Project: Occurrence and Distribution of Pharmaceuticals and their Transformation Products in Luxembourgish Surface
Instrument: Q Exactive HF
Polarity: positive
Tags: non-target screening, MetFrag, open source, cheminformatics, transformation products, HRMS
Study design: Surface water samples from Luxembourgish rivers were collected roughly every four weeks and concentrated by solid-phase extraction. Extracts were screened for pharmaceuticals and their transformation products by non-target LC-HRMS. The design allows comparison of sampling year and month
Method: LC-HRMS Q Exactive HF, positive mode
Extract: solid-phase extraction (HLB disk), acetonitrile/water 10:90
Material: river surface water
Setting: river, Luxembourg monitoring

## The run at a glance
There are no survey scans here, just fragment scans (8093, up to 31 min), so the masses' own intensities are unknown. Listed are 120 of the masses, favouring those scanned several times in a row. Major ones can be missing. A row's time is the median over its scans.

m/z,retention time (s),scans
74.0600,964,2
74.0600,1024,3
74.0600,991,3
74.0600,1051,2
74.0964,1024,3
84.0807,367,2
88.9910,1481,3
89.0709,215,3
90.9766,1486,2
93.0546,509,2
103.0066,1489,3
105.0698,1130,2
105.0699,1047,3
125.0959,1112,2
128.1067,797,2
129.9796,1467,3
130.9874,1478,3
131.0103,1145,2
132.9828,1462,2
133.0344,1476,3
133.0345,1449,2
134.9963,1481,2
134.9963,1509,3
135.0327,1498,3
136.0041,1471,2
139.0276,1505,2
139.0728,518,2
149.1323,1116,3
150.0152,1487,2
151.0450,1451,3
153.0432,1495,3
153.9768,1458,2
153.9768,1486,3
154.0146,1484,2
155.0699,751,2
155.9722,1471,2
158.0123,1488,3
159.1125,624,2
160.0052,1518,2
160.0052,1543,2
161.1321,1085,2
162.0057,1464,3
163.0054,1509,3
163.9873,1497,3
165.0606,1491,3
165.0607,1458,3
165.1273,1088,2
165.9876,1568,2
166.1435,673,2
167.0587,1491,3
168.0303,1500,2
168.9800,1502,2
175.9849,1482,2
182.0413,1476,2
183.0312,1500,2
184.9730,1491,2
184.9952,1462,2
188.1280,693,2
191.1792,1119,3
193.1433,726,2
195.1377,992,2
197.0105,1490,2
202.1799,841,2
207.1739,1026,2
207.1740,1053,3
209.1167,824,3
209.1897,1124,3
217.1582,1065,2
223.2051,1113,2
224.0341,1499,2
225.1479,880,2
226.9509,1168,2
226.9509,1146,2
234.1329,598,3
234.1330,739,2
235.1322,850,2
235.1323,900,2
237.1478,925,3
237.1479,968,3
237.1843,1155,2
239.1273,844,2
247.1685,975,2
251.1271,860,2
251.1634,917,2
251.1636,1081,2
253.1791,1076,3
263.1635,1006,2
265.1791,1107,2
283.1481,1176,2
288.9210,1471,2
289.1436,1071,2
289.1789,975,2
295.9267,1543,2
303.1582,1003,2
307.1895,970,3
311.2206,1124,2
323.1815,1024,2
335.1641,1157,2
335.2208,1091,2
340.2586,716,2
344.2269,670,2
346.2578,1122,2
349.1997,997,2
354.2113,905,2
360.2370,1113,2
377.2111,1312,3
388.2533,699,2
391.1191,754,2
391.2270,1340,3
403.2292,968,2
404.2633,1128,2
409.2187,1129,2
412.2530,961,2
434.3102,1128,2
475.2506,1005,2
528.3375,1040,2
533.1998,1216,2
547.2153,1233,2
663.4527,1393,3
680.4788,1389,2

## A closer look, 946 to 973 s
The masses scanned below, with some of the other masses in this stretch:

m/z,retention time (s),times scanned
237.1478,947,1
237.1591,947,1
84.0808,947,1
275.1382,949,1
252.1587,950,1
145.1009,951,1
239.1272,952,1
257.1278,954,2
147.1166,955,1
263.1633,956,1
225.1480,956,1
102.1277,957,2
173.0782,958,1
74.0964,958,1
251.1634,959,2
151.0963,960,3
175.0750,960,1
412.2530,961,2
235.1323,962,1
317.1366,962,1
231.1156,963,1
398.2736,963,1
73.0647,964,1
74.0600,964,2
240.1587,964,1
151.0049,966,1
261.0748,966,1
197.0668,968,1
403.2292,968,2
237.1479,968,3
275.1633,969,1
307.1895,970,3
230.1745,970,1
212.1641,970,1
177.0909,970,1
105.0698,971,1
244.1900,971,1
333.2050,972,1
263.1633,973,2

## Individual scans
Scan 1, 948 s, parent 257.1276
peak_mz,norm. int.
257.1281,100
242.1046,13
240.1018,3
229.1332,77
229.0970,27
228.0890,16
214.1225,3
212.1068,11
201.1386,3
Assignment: Ion formula C15H17N2O2+; adduct and structure open.
Peak formulas, by exact mass: 257.1281 = precursor | 242.1046 = C14H14N2O2+• | 240.1018 = C15H14NO2+ (NH3 lost) | 229.1332 = C14H17N2O+ (CO lost) | 229.0970 = C13H13N2O2+ (C2H4 lost) | 228.0890 = C13H12N2O2+• | 214.1225 = C14H16NO+ (HNCO lost) | 212.1068 = C14H14NO+ (CH3NO lost) | 201.1386 = C13H17N2+ (C2O2 lost)

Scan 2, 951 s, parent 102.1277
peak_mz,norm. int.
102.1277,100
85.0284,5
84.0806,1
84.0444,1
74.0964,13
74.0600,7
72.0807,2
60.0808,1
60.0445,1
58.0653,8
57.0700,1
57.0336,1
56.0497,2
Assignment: [M+H]+ of C6H15N; best candidate, uncertain: Triethylamine, CCN(CC)CC. Likely class: Organonitrogen compounds.
Chance of each structure for C6H15N [M+H]+: 0.56 Triethylamine, CCN(CC)CC | 0.44 other
Peak formulas, by exact mass: 102.1277 = precursor | 74.0964 = C4H12N+ (C2H4 lost) | 72.0807 = C4H10N+ (C2H6 lost) | 60.0808 = C3H10N+ (C3H6 lost) | 58.0653 = C3H8N+ (C3H8 lost) | 57.0700 = C4H9+ (C2H7N lost)

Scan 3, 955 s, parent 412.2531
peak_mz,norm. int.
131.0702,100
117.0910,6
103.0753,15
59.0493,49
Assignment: Ion C18H38NO9+, likely [M+NH4]+ of C18H34O9; structure open.
Peak formulas, by exact mass: 131.0702 = C6H11O3+ | 117.0910 = C6H13O2+ | 103.0753 = C5H11O2+ | 59.0493 = C3H7O+

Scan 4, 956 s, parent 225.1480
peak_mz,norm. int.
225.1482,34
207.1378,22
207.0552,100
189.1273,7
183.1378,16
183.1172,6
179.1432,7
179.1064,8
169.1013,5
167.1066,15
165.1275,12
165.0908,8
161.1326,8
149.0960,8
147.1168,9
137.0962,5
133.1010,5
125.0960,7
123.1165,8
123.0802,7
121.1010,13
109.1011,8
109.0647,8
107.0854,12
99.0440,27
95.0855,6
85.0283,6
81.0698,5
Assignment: Ion C13H21O3+, likely [M+H]+ of C13H20O3; structure open.
Peak formulas, by exact mass: 225.1482 = precursor | 207.1378 = C13H19O2+ (H2O lost) | 189.1273 = C13H17O+ (2 H2O lost) | 183.1378 = C11H19O2+ (C2H2O lost) | 179.1432 = C12H19O+ (CH2O2 lost) | 179.1064 = C11H15O2+ (C2H6O lost) | 167.1066 = C10H15O2+ (C3H6O lost) | 165.1275 = C11H17O+ (C2H4O2 lost) | 165.0908 = C10H13O2+ (C3H8O lost) | 161.1326 = C12H17+ (CH2O2 + H2O lost) | 149.0960 = C10H13O+ (C3H8O2 lost) | 147.1168 = C11H15+ (C2H6O3 lost) | 137.0962 = C9H13O+ (C4H8O2 lost) | 133.1010 = C10H13+ (C3H8O3 lost) | 125.0960 = C8H13O+ (C5H8O2 lost) | 123.1165 = C9H15+ (C4H6O3 lost) | 123.0802 = C8H11O+ (C5H10O2 lost) | 121.1010 = C9H13+ (C4H8O3 lost) | 109.1011 = C8H13+ (C5H8O3 lost) | 109.0647 = C7H9O+ (C6H12O2 lost) | 107.0854 = C8H11+ (C5H10O3 lost) | 99.0440 = C5H7O2+ (C8H14O lost) | 95.0855 = C7H11+ (C6H10O3 lost) | 85.0283 = C4H5O2+ (C9H16O lost) | 81.0698 = C6H9+ (C7H12O3 lost)

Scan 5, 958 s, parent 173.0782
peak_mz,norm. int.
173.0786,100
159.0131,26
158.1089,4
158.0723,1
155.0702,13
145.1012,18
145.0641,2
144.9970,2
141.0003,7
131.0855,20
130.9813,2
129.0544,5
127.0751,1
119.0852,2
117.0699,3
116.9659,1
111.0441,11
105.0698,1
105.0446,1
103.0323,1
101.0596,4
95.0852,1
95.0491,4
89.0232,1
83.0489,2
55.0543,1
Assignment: Tentative composition C6H14NaO4+. This ion alone may not settle the call.

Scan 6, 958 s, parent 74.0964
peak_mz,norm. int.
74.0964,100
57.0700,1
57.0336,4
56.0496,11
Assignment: Tentative composition C4H12N+. May be an in-source fragment.

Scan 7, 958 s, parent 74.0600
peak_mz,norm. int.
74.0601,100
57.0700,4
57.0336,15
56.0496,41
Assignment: Ion C3H8NO+, likely [M+H]+ of C3H7NO; structure open.
Chance of each structure for C3H7NO [M+H]+: 0.32 Aminoacetone, CC(=O)CN | 0.68 other
Peak formulas, by exact mass: 74.0601 = precursor | 57.0336 = C3H5O+ (NH3 lost) | 56.0496 = C3H6N+ (H2O lost)

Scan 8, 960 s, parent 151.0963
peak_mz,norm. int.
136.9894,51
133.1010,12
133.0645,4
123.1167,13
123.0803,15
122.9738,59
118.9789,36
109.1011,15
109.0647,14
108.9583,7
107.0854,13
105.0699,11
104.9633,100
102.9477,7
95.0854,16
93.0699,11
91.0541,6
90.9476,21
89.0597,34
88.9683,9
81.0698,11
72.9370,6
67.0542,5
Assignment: Ion C6H15O4+, likely [M+H]+ of C6H14O4; structure open. Much of the strong signal is not assigned to this ion.

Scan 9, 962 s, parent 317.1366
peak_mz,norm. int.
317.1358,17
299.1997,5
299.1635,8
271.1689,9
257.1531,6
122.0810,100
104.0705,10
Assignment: Tentative composition C16H22NaO5+. This ion alone may not settle the call. Much of the strong signal is not assigned to this ion.

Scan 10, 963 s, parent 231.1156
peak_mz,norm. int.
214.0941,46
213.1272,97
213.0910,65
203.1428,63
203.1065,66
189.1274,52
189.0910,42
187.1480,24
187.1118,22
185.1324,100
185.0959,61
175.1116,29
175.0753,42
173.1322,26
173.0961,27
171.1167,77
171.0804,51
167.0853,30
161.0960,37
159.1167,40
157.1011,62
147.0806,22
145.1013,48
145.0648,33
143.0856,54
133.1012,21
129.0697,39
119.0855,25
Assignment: Small ions: 157.1011 C12H13+, 143.0856 C11H11+, 129.0697 C10H9+.

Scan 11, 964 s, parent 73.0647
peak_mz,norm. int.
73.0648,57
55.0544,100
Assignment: Ion C4H9O+, likely [M+H]+ of C4H8O; structure open. Likely class: Organooxygen compounds.
Chance of each structure for C4H8O [M+H]+: 0.47 Butanone, CCC(C)=O | 0.11 2-methylpropanal, CC(C)C=O | 0.42 other
Peak formulas, by exact mass: 73.0648 = precursor | 55.0544 = C4H7+ (H2O lost)

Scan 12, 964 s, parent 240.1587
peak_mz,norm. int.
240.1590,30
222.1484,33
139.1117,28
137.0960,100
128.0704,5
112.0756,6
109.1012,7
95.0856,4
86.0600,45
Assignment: Ion formula C13H22NO3+; adduct and structure open.
Peak formulas, by exact mass: 240.1590 = precursor | 222.1484 = C13H20NO2+ (H2O lost) | 139.1117 = C9H15O+ (C4H7NO2 lost) | 137.0960 = C9H13O+ (C4H9NO2 lost) | 128.0704 = C6H10NO2+ (C7H12O lost) | 112.0756 = C6H10NO+ (C7H12O2 lost) | 109.1012 = C8H13+ (C5H9NO3 lost) | 95.0856 = C7H11+ (C6H11NO3 lost) | 86.0600 = C4H8NO+ (C9H14O2 lost)

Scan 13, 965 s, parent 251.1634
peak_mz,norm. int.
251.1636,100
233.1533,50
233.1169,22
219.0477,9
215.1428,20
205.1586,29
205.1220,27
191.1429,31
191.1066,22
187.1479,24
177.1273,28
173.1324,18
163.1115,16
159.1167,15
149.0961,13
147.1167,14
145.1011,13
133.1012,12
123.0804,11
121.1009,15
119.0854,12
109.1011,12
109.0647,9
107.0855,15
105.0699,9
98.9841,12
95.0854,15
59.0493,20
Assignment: Ion C15H23O3+, likely [M+H]+ of C15H22O3; structure open.
Peak formulas, by exact mass: 251.1636 = precursor | 233.1533 = C15H21O2+ (H2O lost) | 215.1428 = C15H19O+ (2 H2O lost) | 205.1586 = C14H21O+ (CH2O2 lost) | 205.1220 = C13H17O2+ (C2H6O lost) | 191.1429 = C13H19O+ (C2H4O2 lost) | 191.1066 = C12H15O2+ (C3H8O lost) | 187.1479 = C14H19+ (CH2O2 + H2O lost) | 177.1273 = C12H17O+ (C3H6O2 lost) | 173.1324 = C13H17+ (C2H6O3 lost) | 163.1115 = C11H15O+ (C4H8O2 lost) | 159.1167 = C12H15+ (C3H8O3 lost) | 149.0961 = C10H13O+ (C5H10O2 lost) | 147.1167 = C11H15+ (C4H8O3 lost) | 145.1011 = C11H13+ (C4H10O3 lost) | 133.1012 = C10H13+ (C5H10O3 lost) | 123.0804 = C8H11O+ (C7H12O2 lost) | 121.1009 = C9H13+ (C6H10O3 lost) | 119.0854 = C9H11+ (C6H12O3 lost) | 109.1011 = C8H13+ (C7H10O3 lost) | 109.0647 = C7H9O+ (C8H14O2 lost) | 107.0855 = C8H11+ (C7H12O3 lost) | 105.0699 = C8H9+ (C7H14O3 lost) | 95.0854 = C7H11+ (C8H12O3 lost) | 59.0493 = C3H7O+ (C12H16O2 lost)

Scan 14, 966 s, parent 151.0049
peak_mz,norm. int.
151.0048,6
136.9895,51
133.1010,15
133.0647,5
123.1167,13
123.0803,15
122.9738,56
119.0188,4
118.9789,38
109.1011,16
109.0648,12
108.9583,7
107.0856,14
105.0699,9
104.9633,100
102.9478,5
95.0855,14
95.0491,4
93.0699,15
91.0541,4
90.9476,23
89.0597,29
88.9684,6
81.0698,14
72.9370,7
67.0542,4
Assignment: Reads as inorganic or metal-containing ion.

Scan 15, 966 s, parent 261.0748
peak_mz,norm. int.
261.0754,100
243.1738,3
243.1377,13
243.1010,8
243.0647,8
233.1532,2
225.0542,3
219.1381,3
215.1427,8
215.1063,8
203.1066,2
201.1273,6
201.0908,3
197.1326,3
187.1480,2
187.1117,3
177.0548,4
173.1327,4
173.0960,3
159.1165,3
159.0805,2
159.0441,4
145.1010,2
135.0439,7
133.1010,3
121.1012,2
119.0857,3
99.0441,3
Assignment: Losses from the precursor: H2O to 243.0647, 2 H2O to 225.0542. Small ions: 133.1010 C10H13+, 121.1012 C9H13+, 119.0857 C9H11+, 99.0441 C5H7O2+.

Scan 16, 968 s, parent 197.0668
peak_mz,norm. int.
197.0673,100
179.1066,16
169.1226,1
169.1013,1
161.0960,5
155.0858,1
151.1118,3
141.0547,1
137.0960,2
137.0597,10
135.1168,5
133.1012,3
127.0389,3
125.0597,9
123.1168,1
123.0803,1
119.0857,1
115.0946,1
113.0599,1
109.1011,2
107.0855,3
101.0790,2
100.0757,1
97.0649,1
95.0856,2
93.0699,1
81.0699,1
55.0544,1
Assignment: Small ions: 141.0547 C7H9O3+, 127.0389 C6H7O3+, 125.0597 C7H9O2+, 123.0803 C8H11O+, 100.0757 C5H10NO+, 93.0699 C7H9+, 81.0699 C6H9+, 55.0544 C4H7+.

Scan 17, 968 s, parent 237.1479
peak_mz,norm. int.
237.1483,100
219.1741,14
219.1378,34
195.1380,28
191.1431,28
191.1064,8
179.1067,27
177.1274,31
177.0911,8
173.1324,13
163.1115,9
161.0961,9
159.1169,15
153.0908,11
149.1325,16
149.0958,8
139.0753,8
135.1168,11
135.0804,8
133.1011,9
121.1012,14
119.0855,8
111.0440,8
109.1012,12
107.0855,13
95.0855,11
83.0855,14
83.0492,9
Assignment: Ion C14H21O3+, likely [M+H]+ of C14H20O3; structure open.
Peak formulas, by exact mass: 237.1483 = precursor | 219.1378 = C14H19O2+ (H2O lost) | 195.1380 = C12H19O2+ (C2H2O lost) | 191.1431 = C13H19O+ (CH2O2 lost) | 191.1064 = C12H15O2+ (C2H6O lost) | 179.1067 = C11H15O2+ (C3H6O lost) | 177.1274 = C12H17O+ (C2H4O2 lost) | 177.0911 = C11H13O2+ (C3H8O lost) | 173.1324 = C13H17+ (CH2O2 + H2O lost) | 163.1115 = C11H15O+ (C3H6O2 lost) | 161.0961 = C11H13O+ (C3H8O2 lost) | 159.1169 = C12H15+ (C2H6O3 lost) | 153.0908 = C9H13O2+ (C5H8O lost) | 149.1325 = C11H17+ (C3H4O3 lost) | 149.0958 = C10H13O+ (C4H8O2 lost) | 139.0753 = C8H11O2+ (C6H10O lost) | 135.1168 = C10H15+ (C4H6O3 lost) | 135.0804 = C9H11O+ (C5H10O2 lost) | 133.1011 = C10H13+ (C4H8O3 lost) | 121.1012 = C9H13+ (C5H8O3 lost) | 119.0855 = C9H11+ (C5H10O3 lost) | 111.0440 = C6H7O2+ (C8H14O lost) | 109.1012 = C8H13+ (C6H8O3 lost) | 107.0855 = C8H11+ (C6H10O3 lost) | 95.0855 = C7H11+ (C7H10O3 lost) | 83.0855 = C6H11+ (C8H10O3 lost) | 83.0492 = C5H7O+ (C9H14O2 lost)

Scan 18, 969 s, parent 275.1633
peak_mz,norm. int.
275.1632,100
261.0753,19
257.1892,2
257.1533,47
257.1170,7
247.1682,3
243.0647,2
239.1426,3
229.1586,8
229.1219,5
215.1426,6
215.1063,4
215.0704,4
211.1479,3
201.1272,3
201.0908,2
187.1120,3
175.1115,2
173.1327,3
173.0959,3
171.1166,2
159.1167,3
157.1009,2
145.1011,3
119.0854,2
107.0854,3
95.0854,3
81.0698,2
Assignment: Ion formula C17H23O3+; adduct and structure open.
Peak formulas, by exact mass: 275.1632 = precursor | 257.1533 = C17H21O2+ (H2O lost) | 239.1426 = C17H19O+ (2 H2O lost) | 229.1586 = C16H21O+ (CH2O2 lost) | 229.1219 = C15H17O2+ (C2H6O lost) | 215.1426 = C15H19O+ (C2H4O2 lost) | 215.1063 = C14H15O2+ (C3H8O lost) | 211.1479 = C16H19+ (CH2O2 + H2O lost) | 201.1272 = C14H17O+ (C3H6O2 lost) | 201.0908 = C13H13O2+ (C4H10O lost) | 187.1120 = C13H15O+ (C4H8O2 lost) | 175.1115 = C12H15O+ (C5H8O2 lost) | 173.1327 = C13H17+ (C4H6O3 lost) | 173.0959 = C12H13O+ (C5H10O2 lost) | 171.1166 = C13H15+ (C4H8O3 lost) | 159.1167 = C12H15+ (C5H8O3 lost) | 157.1009 = C12H13+ (C5H10O3 lost) | 145.1011 = C11H13+ (C6H10O3 lost) | 119.0854 = C9H11+ (C8H12O3 lost) | 107.0854 = C8H11+ (C9H12O3 lost) | 95.0854 = C7H11+ (C10H12O3 lost) | 81.0698 = C6H9+ (C11H14O3 lost)

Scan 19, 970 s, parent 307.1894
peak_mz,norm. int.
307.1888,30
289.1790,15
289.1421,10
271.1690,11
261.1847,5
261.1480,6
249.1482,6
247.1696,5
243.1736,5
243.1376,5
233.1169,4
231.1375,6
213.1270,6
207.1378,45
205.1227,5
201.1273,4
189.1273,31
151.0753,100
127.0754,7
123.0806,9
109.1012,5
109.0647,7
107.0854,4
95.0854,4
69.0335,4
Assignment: Ion formula C18H27O4+; adduct and structure open.
Peak formulas, by exact mass: 307.1888 = precursor | 289.1790 = C18H25O3+ (H2O lost) | 271.1690 = C18H23O2+ (2 H2O lost) | 261.1847 = C17H25O2+ (CH2O2 lost) | 261.1480 = C16H21O3+ (C2H6O lost) | 249.1482 = C15H21O3+ (C3H6O lost) | 247.1696 = C16H23O2+ (C2H4O2 lost) | 243.1736 = C17H23O+ (CH2O2 + H2O lost) | 243.1376 = C16H19O2+ | 233.1169 = C14H17O3+ (C4H10O lost) | 231.1375 = C15H19O2+ (C3H8O2 lost) | 213.1270 = C15H17O+ | 207.1378 = C13H19O2+ (C5H8O2 lost) | 205.1227 = C13H17O2+ (C5H10O2 lost) | 201.1273 = C14H17O+ (C4H10O3 lost) | 189.1273 = C13H17O+ (C5H10O3 lost) | 151.0753 = C9H11O2+ (C9H16O2 lost) | 127.0754 = C7H11O2+ (C11H16O2 lost) | 123.0806 = C8H11O+ (C10H16O3 lost) | 109.1012 = C8H13+ (C10H14O4 lost) | 109.0647 = C7H9O+ (C11H18O3 lost) | 107.0854 = C8H11+ | 95.0854 = C7H11+ | 69.0335 = C4H5O+

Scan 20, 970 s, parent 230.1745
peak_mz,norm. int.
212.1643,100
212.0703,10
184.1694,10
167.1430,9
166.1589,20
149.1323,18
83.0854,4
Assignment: Ion C12H24NO3+, likely [M+H]+ of C12H23NO3; structure open. Likely class: Fatty Acyls.
Chance of each structure for C12H23NO3 [M+H]+: 0.21 12-amino-12-oxododecanoic acid, NC(=O)CCCCCCCCCCC(=O)O (in silico) | 0.79 other
Peak formulas, by exact mass: 212.1643 = C12H22NO2+ (H2O lost) | 184.1694 = C11H22NO+ (CH2O2 lost) | 167.1430 = C11H19O+ (CH5NO2 lost) | 166.1589 = C11H20N+ (CH2O2 + H2O lost) | 149.1323 = C11H17+ | 83.0854 = C6H11+ (C6H13NO3 lost)

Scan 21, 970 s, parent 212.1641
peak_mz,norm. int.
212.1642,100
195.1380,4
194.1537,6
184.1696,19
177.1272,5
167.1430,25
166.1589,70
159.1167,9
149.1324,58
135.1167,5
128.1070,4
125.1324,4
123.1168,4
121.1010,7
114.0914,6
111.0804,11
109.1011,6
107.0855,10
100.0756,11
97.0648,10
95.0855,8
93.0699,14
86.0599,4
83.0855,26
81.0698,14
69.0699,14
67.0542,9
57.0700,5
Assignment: Comes out with scan 20, and together they fit one molecule, C12H23NO3, as [M+H]+ there and [M+H-H2O]+ here. So this ion is probably C12H22NO2+.
Peak formulas, by exact mass: 212.1642 = precursor | 195.1380 = C12H19O2+ (NH3 lost) | 194.1537 = C12H20NO+ (H2O lost) | 184.1696 = C11H22NO+ (CO lost) | 177.1272 = C12H17O+ (H2O + NH3 lost) | 167.1430 = C11H19O+ (CH3NO lost) | 166.1589 = C11H20N+ (CH2O2 lost) | 159.1167 = C12H15+ (2 H2O + NH3 lost) | 149.1324 = C11H17+ (CH5NO2 lost) | 135.1167 = C10H15+ (C2H7NO2 lost) | 128.1070 = C7H14NO+ (C5H8O lost) | 125.1324 = C9H17+ (C3H5NO2 lost) | 123.1168 = C9H15+ (C3H7NO2 lost) | 121.1010 = C9H13+ (C3H9NO2 lost) | 114.0914 = C6H12NO+ (C6H10O lost) | 111.0804 = C7H11O+ (C5H11NO lost) | 109.1011 = C8H13+ (C4H9NO2 lost) | 107.0855 = C8H11+ (C4H11NO2 lost) | 100.0756 = C5H10NO+ (C7H12O lost) | 97.0648 = C6H9O+ (C6H13NO lost) | 95.0855 = C7H11+ (C5H11NO2 lost) | 93.0699 = C7H9+ (C5H13NO2 lost) | 86.0599 = C4H8NO+ (C8H14O lost) | 83.0855 = C6H11+ (C6H11NO2 lost) | 81.0698 = C6H9+ (C6H13NO2 lost) | 69.0699 = C5H9+ (C7H13NO2 lost) | 67.0542 = C5H7+ (C7H15NO2 lost) | 57.0700 = C4H9+ (C8H13NO2 lost)

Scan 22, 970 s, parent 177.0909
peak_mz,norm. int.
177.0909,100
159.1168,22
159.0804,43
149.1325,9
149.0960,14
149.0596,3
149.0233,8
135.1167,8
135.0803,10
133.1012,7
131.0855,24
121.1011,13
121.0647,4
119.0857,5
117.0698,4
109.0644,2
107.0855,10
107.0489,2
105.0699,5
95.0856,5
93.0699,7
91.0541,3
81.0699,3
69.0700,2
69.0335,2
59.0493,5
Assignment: Ion formula C11H13O2+; adduct and structure open.
Peak formulas, by exact mass: 177.0909 = precursor | 159.0804 = C11H11O+ (H2O lost) | 149.0960 = C10H13O+ (CO lost) | 149.0596 = C9H9O2+ (C2H4 lost) | 135.0803 = C9H11O+ (C2H2O lost) | 133.1012 = C10H13+ (CO2 lost) | 131.0855 = C10H11+ (CH2O2 lost) | 121.1011 = C9H13+ (C2O2 lost) | 121.0647 = C8H9O+ (C3H4O lost) | 119.0857 = C9H11+ (C2H2O2 lost) | 117.0698 = C9H9+ (C2H4O2 lost) | 109.0644 = C7H9O+ (C4H4O lost) | 107.0855 = C8H11+ (C3H2O2 lost) | 107.0489 = C7H7O+ (C4H6O lost) | 105.0699 = C8H9+ (C3H4O2 lost) | 95.0856 = C7H11+ (C4H2O2 lost) | 93.0699 = C7H9+ (C4H4O2 lost) | 91.0541 = C7H7+ (C4H6O2 lost) | 81.0699 = C6H9+ (C5H4O2 lost) | 69.0700 = C5H9+ (C6H4O2 lost) | 69.0335 = C4H5O+ (C7H8O lost) | 59.0493 = C3H7O+ (C8H6O lost)

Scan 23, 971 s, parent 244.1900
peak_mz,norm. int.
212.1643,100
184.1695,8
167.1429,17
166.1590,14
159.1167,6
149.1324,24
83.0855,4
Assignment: Ion C13H26NO3+, likely [M+H]+ of C13H25NO3; structure open. Likely class: Fatty Acyls.
Peak formulas, by exact mass: 212.1643 = C12H22NO2+ (CH4O lost) | 184.1695 = C11H22NO+ (C2H4O2 lost) | 167.1429 = C11H19O+ (C2H7NO2 lost) | 166.1590 = C11H20N+ (C2H6O3 lost) | 159.1167 = C12H15+ | 149.1324 = C11H17+ | 83.0855 = C6H11+ (C7H15NO3 lost)

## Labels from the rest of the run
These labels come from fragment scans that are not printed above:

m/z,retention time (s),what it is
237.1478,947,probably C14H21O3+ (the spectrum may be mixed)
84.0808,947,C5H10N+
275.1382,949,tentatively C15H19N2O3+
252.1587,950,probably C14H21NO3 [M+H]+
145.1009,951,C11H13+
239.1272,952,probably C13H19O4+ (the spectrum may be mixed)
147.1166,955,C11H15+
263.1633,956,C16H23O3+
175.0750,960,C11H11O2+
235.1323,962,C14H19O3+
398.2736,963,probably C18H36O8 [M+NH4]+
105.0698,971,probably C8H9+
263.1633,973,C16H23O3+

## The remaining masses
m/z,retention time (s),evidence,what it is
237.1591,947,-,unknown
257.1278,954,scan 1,C15H17N2O2+
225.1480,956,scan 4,probably C13H20O3 [M+H]+
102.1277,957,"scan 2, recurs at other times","tentatively Triethylamine, C6H15N [M+H]+, usually a lab contaminant (perhaps background, or a peak's tail)"
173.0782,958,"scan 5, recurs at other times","tentatively C6H14NaO4+ (perhaps background, or a peak's tail)"
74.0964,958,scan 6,tentatively C4H12N+
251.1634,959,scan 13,probably C15H22O3 [M+H]+
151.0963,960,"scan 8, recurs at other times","probably C6H14O4 [M+H]+ (the spectrum may be mixed) (perhaps background, or a peak's tail)"
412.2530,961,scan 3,probably C18H34O9 [M+NH4]+
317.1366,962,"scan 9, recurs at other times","tentatively C16H22NaO5+ (the spectrum may be mixed) (perhaps background, or a peak's tail)"
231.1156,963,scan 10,unknown
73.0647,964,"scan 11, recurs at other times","probably C4H8O [M+H]+ (perhaps background, or a peak's tail)"
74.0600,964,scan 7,probably C3H7NO [M+H]+
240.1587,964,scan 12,C13H22NO3+
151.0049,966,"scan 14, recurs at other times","probably an inorganic or metal-containing ion (perhaps background, or a peak's tail)"
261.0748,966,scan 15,unknown
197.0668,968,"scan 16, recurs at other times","unknown (perhaps background, or a peak's tail)"
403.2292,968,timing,probably [M+Na]+ of the molecule that gives 398.2736 (C18H36O8)
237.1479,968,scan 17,probably C14H20O3 [M+H]+
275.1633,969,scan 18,C17H23O3+
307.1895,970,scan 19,C18H27O4+
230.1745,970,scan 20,probably C12H23NO3 [M+H]+
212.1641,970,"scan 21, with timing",probably [M+H-H2O]+ of the molecule that gives 230.1745 (C12H23NO3)
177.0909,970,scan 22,C11H13O2+
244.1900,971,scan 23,probably C13H25NO3 [M+H]+
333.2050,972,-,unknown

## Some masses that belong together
- At 963 s, 2 masses probably come from one molecule, C18H36O8: 398.2736 [M+NH4]+ and 403.2292 [M+Na]+.
- At 970 s, 2 masses probably come from one molecule, C12H23NO3: 230.1745 [M+H]+ and 212.1641 [M+H-H2O]+.